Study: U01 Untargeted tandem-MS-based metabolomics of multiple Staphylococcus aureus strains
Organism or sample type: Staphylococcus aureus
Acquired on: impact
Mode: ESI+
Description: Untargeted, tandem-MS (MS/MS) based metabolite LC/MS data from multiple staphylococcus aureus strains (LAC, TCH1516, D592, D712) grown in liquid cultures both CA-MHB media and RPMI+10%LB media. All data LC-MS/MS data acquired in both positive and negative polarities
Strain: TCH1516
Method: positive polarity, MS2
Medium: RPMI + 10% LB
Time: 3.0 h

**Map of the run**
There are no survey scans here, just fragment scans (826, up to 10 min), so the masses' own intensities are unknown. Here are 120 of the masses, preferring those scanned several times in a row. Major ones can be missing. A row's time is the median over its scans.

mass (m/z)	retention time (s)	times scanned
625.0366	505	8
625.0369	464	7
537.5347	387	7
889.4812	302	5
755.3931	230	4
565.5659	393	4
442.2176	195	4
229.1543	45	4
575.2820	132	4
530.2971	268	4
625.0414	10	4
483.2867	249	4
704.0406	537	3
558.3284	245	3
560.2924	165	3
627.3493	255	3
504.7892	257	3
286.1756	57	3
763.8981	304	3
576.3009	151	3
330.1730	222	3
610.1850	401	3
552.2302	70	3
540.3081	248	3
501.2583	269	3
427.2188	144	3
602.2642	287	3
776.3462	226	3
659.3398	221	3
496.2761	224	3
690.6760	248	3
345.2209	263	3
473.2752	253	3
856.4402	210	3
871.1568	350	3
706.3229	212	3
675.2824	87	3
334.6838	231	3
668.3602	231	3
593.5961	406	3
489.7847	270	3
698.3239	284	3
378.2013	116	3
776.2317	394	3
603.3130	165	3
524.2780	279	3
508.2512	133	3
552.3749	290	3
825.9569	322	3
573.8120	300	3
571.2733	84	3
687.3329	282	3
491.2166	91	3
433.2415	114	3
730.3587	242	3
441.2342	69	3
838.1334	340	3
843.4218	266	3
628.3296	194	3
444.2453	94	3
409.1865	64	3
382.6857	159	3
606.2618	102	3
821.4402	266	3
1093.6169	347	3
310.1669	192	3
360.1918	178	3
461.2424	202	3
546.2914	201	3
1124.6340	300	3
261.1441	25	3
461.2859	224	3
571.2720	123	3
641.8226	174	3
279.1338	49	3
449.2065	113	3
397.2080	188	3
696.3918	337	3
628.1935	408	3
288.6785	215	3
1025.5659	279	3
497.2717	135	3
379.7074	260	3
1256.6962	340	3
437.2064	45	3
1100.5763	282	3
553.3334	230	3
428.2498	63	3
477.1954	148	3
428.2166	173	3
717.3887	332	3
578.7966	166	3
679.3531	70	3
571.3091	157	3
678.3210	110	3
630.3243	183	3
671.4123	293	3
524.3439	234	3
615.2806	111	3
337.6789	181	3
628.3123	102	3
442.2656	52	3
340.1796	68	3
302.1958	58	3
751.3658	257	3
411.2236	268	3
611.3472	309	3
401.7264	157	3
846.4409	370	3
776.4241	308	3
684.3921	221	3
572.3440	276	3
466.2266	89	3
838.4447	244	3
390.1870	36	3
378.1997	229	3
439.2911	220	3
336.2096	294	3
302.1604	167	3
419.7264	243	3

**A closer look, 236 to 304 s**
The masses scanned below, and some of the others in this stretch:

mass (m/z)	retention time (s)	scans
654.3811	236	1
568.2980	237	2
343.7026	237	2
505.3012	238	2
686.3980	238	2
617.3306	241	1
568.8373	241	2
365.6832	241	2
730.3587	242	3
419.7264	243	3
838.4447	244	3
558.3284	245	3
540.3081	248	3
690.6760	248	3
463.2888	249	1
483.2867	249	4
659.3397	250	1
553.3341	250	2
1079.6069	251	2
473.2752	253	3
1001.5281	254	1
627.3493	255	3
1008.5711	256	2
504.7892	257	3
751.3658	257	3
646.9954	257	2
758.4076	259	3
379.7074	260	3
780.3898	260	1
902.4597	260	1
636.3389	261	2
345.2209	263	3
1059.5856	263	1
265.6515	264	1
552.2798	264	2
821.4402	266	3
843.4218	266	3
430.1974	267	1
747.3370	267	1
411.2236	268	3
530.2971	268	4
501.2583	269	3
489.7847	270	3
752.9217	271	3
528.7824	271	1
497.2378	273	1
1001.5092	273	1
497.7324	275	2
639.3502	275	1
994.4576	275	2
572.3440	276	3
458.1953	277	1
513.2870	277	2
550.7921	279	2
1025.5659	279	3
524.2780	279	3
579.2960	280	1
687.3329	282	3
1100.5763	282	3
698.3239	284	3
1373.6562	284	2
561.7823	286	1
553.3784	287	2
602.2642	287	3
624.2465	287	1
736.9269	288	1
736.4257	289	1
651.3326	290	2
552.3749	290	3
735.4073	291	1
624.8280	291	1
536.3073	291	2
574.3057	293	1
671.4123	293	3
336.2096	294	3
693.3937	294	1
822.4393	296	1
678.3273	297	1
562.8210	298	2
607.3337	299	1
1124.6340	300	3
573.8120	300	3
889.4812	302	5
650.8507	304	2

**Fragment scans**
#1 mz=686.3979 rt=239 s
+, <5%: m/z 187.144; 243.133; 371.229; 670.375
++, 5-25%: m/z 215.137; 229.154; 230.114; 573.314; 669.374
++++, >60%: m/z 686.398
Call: Tentatively CCC(C)C(NC(=O)C1CCCN1C(=O)C(Cc1ccccc1)NC(=O)C1CCCN1C(=O)CNC(=O)C(N)CCCNC(=N)N)C(=O)O or a related isomer (C33H51N9O7, [M+H]+).
Candidates for C33H51N9O7 [M+H]+, with the chance of each:
- CCC(C)C(NC(=O)C1CCCN1C(=O)C(Cc1ccccc1)NC(=O)C1CCCN1C(=O)CNC(=O)C(N)CCCNC(=N)N)C(=O)O (0.41)
- CC(C)CC(NC(=O)C1CCCN1C(=O)C(Cc1ccccc1)NC(=O)C1CCCN1C(=O)CNC(=O)C(N)CCCNC(=N)N)C(=O)O (in silico) (0.03)
- other (0.56)
Peak assignments:
- 686.398: precursor
- 669.374: C33H49N8O7+ (loss of NH3)
- 229.154: C11H21N2O3+
- 187.144: C9H19N2O2+

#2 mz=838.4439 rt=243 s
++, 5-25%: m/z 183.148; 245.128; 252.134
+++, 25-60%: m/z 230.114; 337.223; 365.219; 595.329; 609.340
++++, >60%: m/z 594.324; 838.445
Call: Tentatively CCC(C)C(NC(=O)C1CCCN1C(=O)CNC(=O)C1CCCN1C(=O)C(Cc1ccccc1)NC(=O)C1CCCN1)C(=O)N1CCCC1C(=O)NC(CC(N)=O)C(=O)O or a related isomer (C41H59N9O10, [M+H]+). Class: Peptidomimetics.
Peak assignments:
- 838.445: precursor
- 252.134: C12H18N3O3+
- 183.148: C10H19N2O+

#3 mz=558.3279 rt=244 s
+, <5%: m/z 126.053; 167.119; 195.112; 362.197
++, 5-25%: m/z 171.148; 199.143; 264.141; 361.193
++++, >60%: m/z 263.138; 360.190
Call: Likely CC(C)C(N)C(=O)NC(C(=O)N1CCCC1C(=O)N1CCCC1C(=O)NC(Cc1ccccc1)C(=O)O)C(C)C or a close isomer (C29H43N5O6, [M+H]+).
Peak assignments:
- 360.190: C19H26N3O4+ (loss of C10H18N2O2)
- 263.138: C14H19N2O3+
- 199.143: C10H19N2O2+
- 195.112: C10H15N2O2+
- 171.148: C9H19N2O+

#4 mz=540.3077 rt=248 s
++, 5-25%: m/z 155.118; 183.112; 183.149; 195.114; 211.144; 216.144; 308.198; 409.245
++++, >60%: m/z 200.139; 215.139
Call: Low-mass fragments fit 155.118 C8H15N2O+. No confident formula. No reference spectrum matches.

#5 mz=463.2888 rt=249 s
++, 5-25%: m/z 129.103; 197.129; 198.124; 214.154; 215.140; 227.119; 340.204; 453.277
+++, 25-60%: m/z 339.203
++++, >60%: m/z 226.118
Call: Low-mass fragments fit 129.103 C6H13N2O+. No confident formula. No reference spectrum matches.

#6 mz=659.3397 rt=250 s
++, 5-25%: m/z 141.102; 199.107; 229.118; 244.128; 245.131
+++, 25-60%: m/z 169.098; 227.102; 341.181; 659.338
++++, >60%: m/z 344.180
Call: Ion C32H47N6O9+, likely [M+H]+ of C32H46N6O9; structure open.
Candidates for C32H46N6O9 [M+H]+, with the chance of each:
- CC(N)C(=O)N1CCCC1C(=O)NC(Cc1ccccc1)C(=O)N1CCCC1C(=O)NC(CCC(=O)O)C(=O)NC(C(=O)O)C(C)C (in silico) (0.13)
- other (0.87)
Peak assignments:
- 659.338: precursor
- 344.180: C15H26N3O6+
- 245.131: C19H17+
- 244.128: C10H18N3O4+
- 199.107: C9H15N2O3+
- 141.102: C7H13N2O+

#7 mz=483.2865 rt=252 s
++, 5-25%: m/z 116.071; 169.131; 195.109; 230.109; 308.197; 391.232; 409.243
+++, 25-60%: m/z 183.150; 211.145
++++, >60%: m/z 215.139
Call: Low-mass fragments fit 116.071 C5H10NO2+. No confident formula. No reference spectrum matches.

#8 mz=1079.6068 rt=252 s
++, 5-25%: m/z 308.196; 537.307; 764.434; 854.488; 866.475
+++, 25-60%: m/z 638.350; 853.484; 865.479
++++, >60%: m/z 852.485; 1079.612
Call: Tentatively CCC(C)C(NC(=O)C(N)CC(N)=O)C(=O)N1CCCC1C(=O)N1CCCC1C(=O)NC(CC(C)C)C(=O)NC(C(=O)NC(CCC(N)=O)C(=O)NC(C(=O)N1CCCC1C(=O)NC(C(=O)O)C(C)C)C(C)O)C(C)O or a related isomer (C49H82N12O15, [M+H]+). Class: Polypeptides.
Candidates for C49H82N12O15 [M+H]+, with the chance of each:
- CCC(C)C(NC(=O)C(N)CC(N)=O)C(=O)N1CCCC1C(=O)N1CCCC1C(=O)NC(CC(C)C)C(=O)NC(C(=O)NC(CCC(N)=O)C(=O)NC(C(=O)N1CCCC1C(=O)NC(C(=O)O)C(C)C)C(C)O)C(C)O (0.34)
- CC(C)CC(NC(=O)C1CCCN1C(=O)C1CCCN1C(=O)C(CC(C)C)NC(=O)C(N)CC(N)=O)C(=O)NC(C(=O)NC(CCC(N)=O)C(=O)NC(C(=O)N1CCCC1C(=O)NC(C(=O)O)C(C)C)C(C)O)C(C)O (in silico) (0.03)
- other (0.63)
Peak assignments:
- 1079.612: precursor
- 308.196: C16H26N3O3+

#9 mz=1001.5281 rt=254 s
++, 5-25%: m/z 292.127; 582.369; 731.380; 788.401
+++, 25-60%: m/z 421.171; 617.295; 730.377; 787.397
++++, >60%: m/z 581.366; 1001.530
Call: Ion C47H73N10O14+, likely [M+H]+ of C47H72N10O14; structure open.
Candidates for C47H72N10O14 [M+H]+, with the chance of each:
- CC(C)CC(NC(=O)C(NC(=O)C1CCCN1C(=O)C(CCC(=O)O)NC(=O)C(CCC(N)=O)NC(=O)C(N)Cc1ccc(O)cc1)C(C)C)C(=O)NCC(=O)N1CCCC1C(=O)NC(C(=O)O)C(C)C (0.43)
- other (0.57)

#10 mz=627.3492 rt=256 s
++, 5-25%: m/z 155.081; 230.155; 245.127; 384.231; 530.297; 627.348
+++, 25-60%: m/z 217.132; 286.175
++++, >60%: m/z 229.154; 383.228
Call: Likely Isoleucine, L-prolyl-phenylalanyl-prolylglycyl-prolyl-, CCC(C)C(NC(=O)C1CCCN1C(=O)CNC(=O)C1CCCN1C(=O)C(Cc1ccccc1)NC(=O)C1CCCN1)C(=O)O or a close isomer (C32H46N6O7, [M+H]+).
Peak assignments:
- 627.348: precursor
- 286.175: C13H24N3O4+
- 245.127: C14H17N2O2+
- 229.154: C11H21N2O3+
- 217.132: C13H17N2O+
- 155.081: C7H11N2O2+

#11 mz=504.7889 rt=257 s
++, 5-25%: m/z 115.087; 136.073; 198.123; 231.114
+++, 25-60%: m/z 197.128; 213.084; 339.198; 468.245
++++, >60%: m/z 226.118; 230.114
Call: Low-mass fragments fit 115.087 C5H11N2O+. No confident formula. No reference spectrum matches.

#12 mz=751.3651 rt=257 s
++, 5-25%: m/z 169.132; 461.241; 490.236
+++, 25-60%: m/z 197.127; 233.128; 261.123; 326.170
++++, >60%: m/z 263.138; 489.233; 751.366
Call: Likely CC(C)C(NC(=O)C1CCCN1C(=O)C(N)Cc1ccc(O)cc1)C(=O)NC(CCC(=O)O)C(=O)N1CCCC1C(=O)NC(Cc1ccccc1)C(=O)O or a close isomer (C38H50N6O10, [M+H]+).
Peak assignments:
- 751.366: precursor
- 326.170: C15H24N3O5+
- 263.138: C14H19N2O3+
- 261.123: C14H17N2O3+
- 233.128: C13H17N2O2+
- 197.127: C10H17N2O2+
- 169.132: C9H17N2O+

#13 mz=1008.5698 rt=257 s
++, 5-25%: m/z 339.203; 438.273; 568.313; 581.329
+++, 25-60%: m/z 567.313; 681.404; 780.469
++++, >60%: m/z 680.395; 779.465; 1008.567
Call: Tentatively CCC(C)C(NC(=O)C(CCC(=O)O)NC(=O)C(CC(C)C)NC(=O)C(CCC(N)=O)NC(=O)C1CCCN1C(=O)C(N)C(C)C)C(=O)NC(C(=O)N1CCCC1C(=O)NC(CC(N)=O)C(=O)O)C(C)C or a related isomer (C46H77N11O14, [M+H]+).

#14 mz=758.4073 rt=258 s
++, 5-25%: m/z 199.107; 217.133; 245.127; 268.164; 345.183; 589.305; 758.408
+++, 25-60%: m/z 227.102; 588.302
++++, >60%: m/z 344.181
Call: Ion C37H56N7O10+, likely [M+H]+ of C37H55N7O10; structure open.
Candidates for C37H55N7O10 [M+H]+, with the chance of each:
- CC(NC(=O)C(N)C(C)C)C(=O)N1CCCC1C(=O)NC(Cc1ccccc1)C(=O)N1CCCC1C(=O)NC(CCC(=O)O)C(=O)NC(C(=O)O)C(C)C (in silico) (0.22)
- other (0.78)
Peak assignments:
- 758.408: precursor
- 268.164: C13H22N3O3+
- 245.127: C14H17N2O2+
- 217.133: C13H17N2O+
- 199.107: C9H15N2O3+

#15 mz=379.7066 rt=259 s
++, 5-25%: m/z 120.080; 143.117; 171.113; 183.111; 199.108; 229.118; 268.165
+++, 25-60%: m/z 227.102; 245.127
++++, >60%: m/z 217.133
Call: Low-mass fragments fit 120.080 C8H10N+. Often a marker: 120.080 (phenylalanine immonium); isomers are possible. No confident formula. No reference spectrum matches.

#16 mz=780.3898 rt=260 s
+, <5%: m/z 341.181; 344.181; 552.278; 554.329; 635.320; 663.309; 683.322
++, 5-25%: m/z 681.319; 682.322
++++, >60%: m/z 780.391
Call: Appears at about the same time as scan 14, and the two masses fit one molecule, C37H55N7O10, as [M+H]+ there and [M+Na]+ here. The ion is then C37H55N7NaO10+.

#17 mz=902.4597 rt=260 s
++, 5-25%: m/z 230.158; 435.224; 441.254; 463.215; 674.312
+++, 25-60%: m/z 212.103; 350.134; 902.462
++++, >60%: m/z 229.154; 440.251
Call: Tentatively CCC(C)C(NC(=O)C1CCCN1C(=O)C(CC(N)=O)NC(=O)C1CCCN1C(=O)C(NC(=O)C(CC(=O)O)NC(=O)C(CO)NC(=O)C(N)Cc1ccccc1)C(C)CC)C(=O)O or a related isomer (C42H63N9O13, [M+H]+).
Candidates for C42H63N9O13 [M+H]+, with the chance of each:
- CCC(C)C(NC(=O)C1CCCN1C(=O)C(CC(N)=O)NC(=O)C1CCCN1C(=O)C(NC(=O)C(CC(=O)O)NC(=O)C(CO)NC(=O)C(N)Cc1ccccc1)C(C)CC)C(=O)O (0.28)
- other (0.72)
Peak assignments:
- 902.462: precursor
- 229.154: C11H21N2O3+
- 212.103: C9H14N3O3+

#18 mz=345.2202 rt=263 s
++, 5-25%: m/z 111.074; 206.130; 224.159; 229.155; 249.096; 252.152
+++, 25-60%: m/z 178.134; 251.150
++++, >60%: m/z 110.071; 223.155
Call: Reads as magnesium adduct ion (MgC13H34N2O5Na+).

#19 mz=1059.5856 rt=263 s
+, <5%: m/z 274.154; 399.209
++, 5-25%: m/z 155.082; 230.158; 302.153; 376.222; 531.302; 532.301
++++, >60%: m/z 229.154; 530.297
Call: Composition C54H79N10O12+; not identified further.

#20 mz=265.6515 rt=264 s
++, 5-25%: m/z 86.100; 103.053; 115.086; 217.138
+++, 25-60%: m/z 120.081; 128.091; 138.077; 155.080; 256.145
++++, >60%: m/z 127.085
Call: No confident formula. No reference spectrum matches.

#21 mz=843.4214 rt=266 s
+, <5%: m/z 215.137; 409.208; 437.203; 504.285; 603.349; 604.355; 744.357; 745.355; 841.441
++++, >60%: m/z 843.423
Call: Ion C38H60N8NaO12+, likely [M+Na]+ of C38H60N8O12; structure open. Another ion of the same compound would help confirm this.

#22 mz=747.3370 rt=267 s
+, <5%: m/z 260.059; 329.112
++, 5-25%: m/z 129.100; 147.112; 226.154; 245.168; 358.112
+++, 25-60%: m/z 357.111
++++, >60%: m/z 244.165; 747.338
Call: No confident formula. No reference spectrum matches.

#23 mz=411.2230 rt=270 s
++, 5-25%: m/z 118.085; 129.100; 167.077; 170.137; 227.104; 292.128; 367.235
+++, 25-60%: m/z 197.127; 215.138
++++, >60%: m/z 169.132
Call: Low-mass fragments fit 118.085 C5H12NO2+. No confident formula. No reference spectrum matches.

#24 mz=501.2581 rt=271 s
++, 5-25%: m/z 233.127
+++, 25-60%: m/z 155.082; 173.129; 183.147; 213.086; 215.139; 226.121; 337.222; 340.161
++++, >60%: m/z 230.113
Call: Ranked ion formulas (unconfirmed): C27H37N2O7+, score 0.09. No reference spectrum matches.

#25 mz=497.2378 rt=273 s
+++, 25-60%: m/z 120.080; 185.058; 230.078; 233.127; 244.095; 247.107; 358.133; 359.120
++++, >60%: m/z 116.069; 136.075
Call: Low-mass fragments fit 120.080 C8H10N+, 116.069 C5H10NO2+. Often a marker: 120.080 (phenylalanine immonium); isomers are possible. No confident formula. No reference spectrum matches.

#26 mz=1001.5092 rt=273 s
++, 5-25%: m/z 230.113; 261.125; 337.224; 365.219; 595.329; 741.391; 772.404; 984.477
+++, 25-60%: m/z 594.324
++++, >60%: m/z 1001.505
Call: Tentatively CCC(C)C(NC(=O)C1CCCN1C(=O)CNC(=O)C1CCCN1C(=O)C(Cc1ccccc1)NC(=O)C1CCCN1C(=O)C(N)Cc1ccc(O)cc1)C(=O)N1CCCC1C(=O)NC(CC(N)=O)C(=O)O or a related isomer (C50H68N10O12, [M+H]+). Class: Carboxylic acids and derivatives.
Candidates for C50H68N10O12 [M+H]+, with the chance of each:
- CCC(C)C(NC(=O)C1CCCN1C(=O)CNC(=O)C1CCCN1C(=O)C(Cc1ccccc1)NC(=O)C1CCCN1C(=O)C(N)Cc1ccc(O)cc1)C(=O)N1CCCC1C(=O)NC(CC(N)=O)C(=O)O (0.38)
- other (0.62)
Peak assignments:
- 1001.505: precursor
- 984.477: C50H66N9O12+ (loss of NH3)

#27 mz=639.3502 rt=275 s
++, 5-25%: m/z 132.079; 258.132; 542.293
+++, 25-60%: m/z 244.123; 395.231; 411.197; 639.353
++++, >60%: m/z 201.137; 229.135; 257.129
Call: Ion C33H47N6O7+, likely [M+H]+ of C33H46N6O7; structure open.
Peak assignments:
- 639.353: precursor
- 542.293: C28H40N5O6+ (loss of C5H7NO)
- 411.197: C17H27N6O6+
- 395.231: C24H31N2O3+
- 257.129: C15H17N2O2+
- 244.123: C5H18N5O6+
- 201.137: C13H17N2+
- 132.079: C9H10N+

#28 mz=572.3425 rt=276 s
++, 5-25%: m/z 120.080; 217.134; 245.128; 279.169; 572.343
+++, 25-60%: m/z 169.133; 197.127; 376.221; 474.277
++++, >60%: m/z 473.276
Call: Tentatively CC(C)CC(NC(=O)C(Cc1ccccc1)NC(=O)C1CCCN1C(=O)C1CCCN1C(=O)C(N)C(C)C)C(=O)O or a related isomer (C30H45N5O6, [M+H]+).
Peak assignments:
- 572.343: precursor
- 473.276: C25H37N4O5+ (loss of C5H9NO)
- 376.221: C20H30N3O4+ (loss of C10H16N2O2)
- 279.169: C15H23N2O3+
- 245.128: C14H17N2O2+
- 217.134: C13H17N2O+
- 197.127: C10H17N2O2+
- 169.133: C9H17N2O+
- 120.080: C8H10N+

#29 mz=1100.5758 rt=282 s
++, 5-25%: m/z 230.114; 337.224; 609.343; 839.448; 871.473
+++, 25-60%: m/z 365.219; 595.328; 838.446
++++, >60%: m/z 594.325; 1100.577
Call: Composition C55H78N11O13+; not identified further. Class: Carboxylic acids and derivatives.

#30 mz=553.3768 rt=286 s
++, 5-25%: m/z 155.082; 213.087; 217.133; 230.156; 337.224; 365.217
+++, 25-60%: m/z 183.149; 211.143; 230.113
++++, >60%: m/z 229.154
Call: Ion C28H50N5O6+, likely [M+H]+ of C28H49N5O6; structure open. What was isolated is the M+1 isotope of that ion.

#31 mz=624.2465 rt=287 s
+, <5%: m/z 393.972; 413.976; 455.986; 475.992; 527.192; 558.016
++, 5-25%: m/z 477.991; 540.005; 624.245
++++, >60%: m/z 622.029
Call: Composition C29H39N5NaO7S+; not identified further. Another ion of the same compound would help confirm this. Some main peaks are unassigned, so the spectrum may be mixed.

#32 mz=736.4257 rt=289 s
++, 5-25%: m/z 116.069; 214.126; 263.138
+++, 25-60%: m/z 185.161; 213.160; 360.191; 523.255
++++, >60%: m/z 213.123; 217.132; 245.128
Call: Low-mass fragments fit 116.069 C5H10NO2+. No confident formula. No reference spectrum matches.

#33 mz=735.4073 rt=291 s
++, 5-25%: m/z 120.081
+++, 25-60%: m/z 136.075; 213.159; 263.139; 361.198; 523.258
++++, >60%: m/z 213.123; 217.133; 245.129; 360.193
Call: Tentatively CC(C)CC(N)C(=O)NC(C(=O)NC(Cc1ccc(O)cc1)C(=O)N1CCCC1C(=O)NC(Cc1ccccc1)C(=O)N1CCCC1C(=O)O)C(C)C or a related isomer (C39H54N6O8, [M+H]+).
Candidates for C39H54N6O8 [M+H]+, with the chance of each:
- CC(C)CC(N)C(=O)NC(C(=O)NC(Cc1ccc(O)cc1)C(=O)N1CCCC1C(=O)NC(Cc1ccccc1)C(=O)N1CCCC1C(=O)O)C(C)C (0.38)
- CCC(C)C(NC(=O)C(N)C(C)C)C(=O)NC(Cc1ccc(O)cc1)C(=O)N1CCCC1C(=O)NC(Cc1ccccc1)C(=O)N1CCCC1C(=O)O (in silico) (0.03)
- other (0.59)
Peak assignments:
- 263.139: C14H19N2O3+
- 245.129: C14H17N2O2+
- 217.133: C13H17N2O+
- 213.159: C11H21N2O2+
- 213.123: C10H17N2O3+
- 136.075: C8H10NO+
- 120.081: C8H10N+

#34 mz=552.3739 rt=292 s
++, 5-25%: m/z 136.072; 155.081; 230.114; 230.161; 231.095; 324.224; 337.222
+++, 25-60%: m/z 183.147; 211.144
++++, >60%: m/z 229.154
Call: Ion C28H50N5O6+, likely [M+H]+ of C28H49N5O6; structure open.
Candidates for C28H49N5O6 [M+H]+, with the chance of each:
- CC(C)CC(N)C(=O)N1CCCC1C(=O)NC(CC(C)C)C(=O)N1CCCC1C(=O)NC(CC(C)C)C(=O)O (0.11)
- CCC(C)C(N)C(=O)N1CCCC1C(=O)NC(C(=O)N1CCCC1C(=O)NC(C(=O)O)C(C)CC)C(C)CC (in silico) (0.04)
- other (0.85)
Peak assignments:
- 337.222: C17H29N4O3+
- 231.095: C9H15N2O5+
- 230.161: C9H20N5O2+
- 229.154: C11H21N2O3+
- 211.144: C11H19N2O2+
- 183.147: C10H19N2O+
- 155.081: C7H11N2O2+
- 136.072: C3H10N3O3+

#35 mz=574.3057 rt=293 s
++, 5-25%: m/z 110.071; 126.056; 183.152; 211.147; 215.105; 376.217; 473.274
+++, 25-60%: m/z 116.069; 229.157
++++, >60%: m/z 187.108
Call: Low-mass fragments fit 126.056 C6H8NO2+, 116.069 C5H10NO2+. No confident formula. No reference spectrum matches.

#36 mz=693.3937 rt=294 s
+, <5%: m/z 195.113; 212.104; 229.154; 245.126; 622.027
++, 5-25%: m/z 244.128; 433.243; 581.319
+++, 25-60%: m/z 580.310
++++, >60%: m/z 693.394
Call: Tentatively CC(C)CC(NC(=O)C(Cc1ccccc1)NC(=O)C1CCCN1C(=O)C1CCCN1C(=O)C(NC(=O)C(N)C(C)C)C(C)C)C(=O)O or a related isomer (C35H54N6O7, [M+Na]+). Another ion of the same compound would help confirm this.

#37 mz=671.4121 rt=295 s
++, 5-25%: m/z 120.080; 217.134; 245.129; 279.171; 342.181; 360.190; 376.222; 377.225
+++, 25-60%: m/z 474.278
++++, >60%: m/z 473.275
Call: Appears at about the same time as scan 36, and together they fit one molecule, C35H54N6O7, as [M+Na]+ there and [M+H]+ here. Tentatively CC(C)CC(NC(=O)C(Cc1ccccc1)NC(=O)C1CCCN1C(=O)C1CCCN1C(=O)C(NC(=O)C(N)C(C)C)C(C)C)C(=O)O or a related isomer (C35H54N6O7, [M+H]+). Class: Polypeptides.
Peak assignments:
- 473.275: C25H37N4O5+ (loss of C10H18N2O2)
- 360.190: C19H26N3O4+
- 245.129: C14H17N2O2+
- 217.134: C13H17N2O+
- 120.080: C8H10N+

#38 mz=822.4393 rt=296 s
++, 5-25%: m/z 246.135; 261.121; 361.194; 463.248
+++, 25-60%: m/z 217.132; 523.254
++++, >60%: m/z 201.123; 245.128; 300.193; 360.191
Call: Ion C42H60N7O10+, likely [M+H]+ of C42H59N7O10; structure open.
Candidates for C42H59N7O10 [M+H]+, with the chance of each:
- CC(C)CC(NC(=O)C(N)CO)C(=O)NC(C(=O)NC(Cc1ccc(O)cc1)C(=O)N1CCCC1C(=O)NC(Cc1ccccc1)C(=O)N1CCCC1C(=O)O)C(C)C (in silico) (0.11)
- CCC(C)C(NC(=O)C(N)CO)C(=O)NC(C(=O)NC(Cc1ccc(O)cc1)C(=O)N1CCCC1C(=O)NC(Cc1ccccc1)C(=O)N1CCCC1C(=O)O)C(C)C (in silico) (0.04)
- other (0.85)
Peak assignments:
- 261.121: C14H17N2O3+
- 245.128: C14H17N2O2+
- 217.132: C13H17N2O+
- 201.123: C9H17N2O3+

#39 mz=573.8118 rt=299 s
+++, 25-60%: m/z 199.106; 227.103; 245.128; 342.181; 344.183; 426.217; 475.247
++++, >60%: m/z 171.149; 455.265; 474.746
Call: No confident formula. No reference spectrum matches.

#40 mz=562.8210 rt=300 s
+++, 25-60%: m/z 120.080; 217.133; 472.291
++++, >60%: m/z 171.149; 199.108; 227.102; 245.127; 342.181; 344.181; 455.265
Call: No confident formula. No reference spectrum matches.

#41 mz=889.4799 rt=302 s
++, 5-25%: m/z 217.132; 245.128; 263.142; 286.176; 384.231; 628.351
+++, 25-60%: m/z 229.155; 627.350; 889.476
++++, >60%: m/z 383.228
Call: Tentatively CCC(C)C(NC(=O)C1CCCN1C(=O)CNC(=O)C1CCCN1C(=O)C(Cc1ccccc1)NC(=O)C1CCCN1C(=O)C(Cc1ccc(O)cc1)NC(=O)C(N)C(C)C)C(=O)O or a related isomer (C46H64N8O10, [M+H]+).
Candidates for C46H64N8O10 [M+H]+, with the chance of each:
- CCC(C)C(NC(=O)C1CCCN1C(=O)CNC(=O)C1CCCN1C(=O)C(Cc1ccccc1)NC(=O)C1CCCN1C(=O)C(Cc1ccc(O)cc1)NC(=O)C(N)C(C)C)C(=O)O (0.38)
- other (0.62)
Peak assignments:
- 889.476: precursor
- 263.142: C19H19O+
- 229.155: C11H21N2O3+
- 217.132: C13H17N2O+

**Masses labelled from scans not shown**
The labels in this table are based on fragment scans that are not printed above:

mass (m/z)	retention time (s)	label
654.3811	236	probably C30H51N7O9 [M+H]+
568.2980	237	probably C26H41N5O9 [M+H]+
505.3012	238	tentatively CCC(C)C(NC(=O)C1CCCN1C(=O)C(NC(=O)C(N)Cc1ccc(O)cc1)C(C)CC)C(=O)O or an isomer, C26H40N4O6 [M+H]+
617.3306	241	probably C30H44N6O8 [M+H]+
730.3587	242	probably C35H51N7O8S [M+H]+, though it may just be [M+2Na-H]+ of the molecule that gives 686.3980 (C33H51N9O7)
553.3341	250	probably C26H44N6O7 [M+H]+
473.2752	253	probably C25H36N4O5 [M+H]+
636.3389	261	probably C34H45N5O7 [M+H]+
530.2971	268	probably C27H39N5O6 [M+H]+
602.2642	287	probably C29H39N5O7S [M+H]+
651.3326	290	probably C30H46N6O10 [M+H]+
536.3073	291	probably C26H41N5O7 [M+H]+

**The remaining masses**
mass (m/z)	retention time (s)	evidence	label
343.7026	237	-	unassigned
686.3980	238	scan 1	tentatively CCC(C)C(NC(=O)C1CCCN1C(=O)C(Cc1ccccc1)NC(=O)C1CCCN1C(=O)CNC(=O)C(N)CCCNC(=N)N)C(=O)O or an isomer, C33H51N9O7 [M+H]+
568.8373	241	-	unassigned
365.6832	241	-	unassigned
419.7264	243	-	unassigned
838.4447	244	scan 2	tentatively CCC(C)C(NC(=O)C1CCCN1C(=O)CNC(=O)C1CCCN1C(=O)C(Cc1ccccc1)NC(=O)C1CCCN1)C(=O)N1CCCC1C(=O)NC(CC(N)=O)C(=O)O or an isomer, C41H59N9O10 [M+H]+
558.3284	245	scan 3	likely CC(C)C(N)C(=O)NC(C(=O)N1CCCC1C(=O)N1CCCC1C(=O)NC(Cc1ccccc1)C(=O)O)C(C)C or an isomer, C29H43N5O6 [M+H]+
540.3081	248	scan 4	unassigned
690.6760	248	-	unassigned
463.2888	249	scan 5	unassigned
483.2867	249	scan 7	unassigned
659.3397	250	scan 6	probably C32H46N6O9 [M+H]+
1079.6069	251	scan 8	tentatively CCC(C)C(NC(=O)C(N)CC(N)=O)C(=O)N1CCCC1C(=O)N1CCCC1C(=O)NC(CC(C)C)C(=O)NC(C(=O)NC(CCC(N)=O)C(=O)NC(C(=O)N1CCCC1C(=O)NC(C(=O)O)C(C)C)C(C)O)C(C)O or an isomer, C49H82N12O15 [M+H]+
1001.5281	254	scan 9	probably C47H72N10O14 [M+H]+
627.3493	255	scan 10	likely Isoleucine, L-prolyl-phenylalanyl-prolylglycyl-prolyl- or an isomer, C32H46N6O7 [M+H]+
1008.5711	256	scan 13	tentatively CCC(C)C(NC(=O)C(CCC(=O)O)NC(=O)C(CC(C)C)NC(=O)C(CCC(N)=O)NC(=O)C1CCCN1C(=O)C(N)C(C)C)C(=O)NC(C(=O)N1CCCC1C(=O)NC(CC(N)=O)C(=O)O)C(C)C or an isomer, C46H77N11O14 [M+H]+
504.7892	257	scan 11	unassigned
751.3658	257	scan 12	likely CC(C)C(NC(=O)C1CCCN1C(=O)C(N)Cc1ccc(O)cc1)C(=O)NC(CCC(=O)O)C(=O)N1CCCC1C(=O)NC(Cc1ccccc1)C(=O)O or an isomer, C38H50N6O10 [M+H]+
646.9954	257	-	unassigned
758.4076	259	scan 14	probably C37H55N7O10 [M+H]+
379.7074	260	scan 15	unassigned
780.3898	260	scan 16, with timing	probably [M+Na]+ of the molecule that gives 758.4076 (C37H55N7O10)
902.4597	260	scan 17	tentatively CCC(C)C(NC(=O)C1CCCN1C(=O)C(CC(N)=O)NC(=O)C1CCCN1C(=O)C(NC(=O)C(CC(=O)O)NC(=O)C(CO)NC(=O)C(N)Cc1ccccc1)C(C)CC)C(=O)O or an isomer, C42H63N9O13 [M+H]+
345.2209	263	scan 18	probably a magnesium adduct ion
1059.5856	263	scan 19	probably C54H79N10O12+
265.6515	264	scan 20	unassigned
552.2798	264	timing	probably [M+Na]+ of the molecule that gives 530.2971 (C27H39N5O6)
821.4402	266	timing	probably [M+H]+ of the molecule that gives 843.4218 (C38H60N8O12)
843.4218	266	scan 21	probably C38H60N8O12 [M+Na]+
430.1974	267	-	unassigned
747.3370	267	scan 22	unassigned
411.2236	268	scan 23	unassigned
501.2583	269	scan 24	unassigned
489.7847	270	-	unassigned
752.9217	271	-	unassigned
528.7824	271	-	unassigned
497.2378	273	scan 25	unassigned
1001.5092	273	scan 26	tentatively CCC(C)C(NC(=O)C1CCCN1C(=O)CNC(=O)C1CCCN1C(=O)C(Cc1ccccc1)NC(=O)C1CCCN1C(=O)C(N)Cc1ccc(O)cc1)C(=O)N1CCCC1C(=O)NC(CC(N)=O)C(=O)O or an isomer, C50H68N10O12 [M+H]+
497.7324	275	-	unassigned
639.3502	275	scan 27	probably C33H46N6O7 [M+H]+
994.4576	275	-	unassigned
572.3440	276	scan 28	tentatively CC(C)CC(NC(=O)C(Cc1ccccc1)NC(=O)C1CCCN1C(=O)C1CCCN1C(=O)C(N)C(C)C)C(=O)O or an isomer, C30H45N5O6 [M+H]+
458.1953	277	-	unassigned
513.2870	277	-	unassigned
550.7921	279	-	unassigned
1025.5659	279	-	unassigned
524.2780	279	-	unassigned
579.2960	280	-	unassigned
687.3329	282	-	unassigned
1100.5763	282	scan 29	C55H78N11O13+
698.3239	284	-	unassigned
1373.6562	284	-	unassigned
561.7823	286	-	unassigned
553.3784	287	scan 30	perhaps an isotope peak of C28H50N5O6+
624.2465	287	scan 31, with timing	probably [M+Na]+ of the molecule that gives 602.2642 (C29H39N5O7S)
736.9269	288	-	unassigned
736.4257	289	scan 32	unassigned
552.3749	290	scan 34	probably C28H49N5O6 [M+H]+
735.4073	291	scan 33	tentatively CC(C)CC(N)C(=O)NC(C(=O)NC(Cc1ccc(O)cc1)C(=O)N1CCCC1C(=O)NC(Cc1ccccc1)C(=O)N1CCCC1C(=O)O)C(C)C or an isomer, C39H54N6O8 [M+H]+
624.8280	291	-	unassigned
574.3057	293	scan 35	unassigned
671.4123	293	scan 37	tentatively CC(C)CC(NC(=O)C(Cc1ccccc1)NC(=O)C1CCCN1C(=O)C1CCCN1C(=O)C(NC(=O)C(N)C(C)C)C(C)C)C(=O)O or an isomer, C35H54N6O7 [M+H]+
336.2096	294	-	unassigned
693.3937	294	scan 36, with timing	probably [M+Na]+ of the molecule that gives 671.4123 (C35H54N6O7)
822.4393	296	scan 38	probably C42H59N7O10 [M+H]+
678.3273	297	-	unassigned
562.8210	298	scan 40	unassigned
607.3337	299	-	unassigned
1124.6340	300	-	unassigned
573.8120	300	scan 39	unassigned
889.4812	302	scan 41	tentatively CCC(C)C(NC(=O)C1CCCN1C(=O)CNC(=O)C1CCCN1C(=O)C(Cc1ccccc1)NC(=O)C1CCCN1C(=O)C(Cc1ccc(O)cc1)NC(=O)C(N)C(C)C)C(=O)O or an isomer, C46H64N8O10 [M+H]+
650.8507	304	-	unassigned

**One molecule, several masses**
- At 259 s, 2 masses probably come from one molecule, C37H55N7O10: 758.4076 [M+H]+ and 780.3898 [M+Na]+.
- At 266 s, 2 masses probably come from one molecule, C38H60N8O12: 843.4218 [M+Na]+ and 821.4402 [M+H]+.
- At 268 s, 2 masses probably come from one molecule, C27H39N5O6: 530.2971 [M+H]+ and 552.2798 [M+Na]+.
- At 287 s, 2 masses probably come from one molecule, C29H39N5O7S: 602.2642 [M+H]+ and 624.2465 [M+Na]+.
- At 293 s, 2 masses probably come from one molecule, tentatively CC(C)CC(NC(=O)C(Cc1ccccc1)NC(=O)C1CCCN1C(=O)C1CCCN1C(=O)C(NC(=O)C(N)C(C)C)C(C)C)C(=O)O or an isomer (C35H54N6O7): 671.4123 [M+H]+ and 693.3937 [M+Na]+.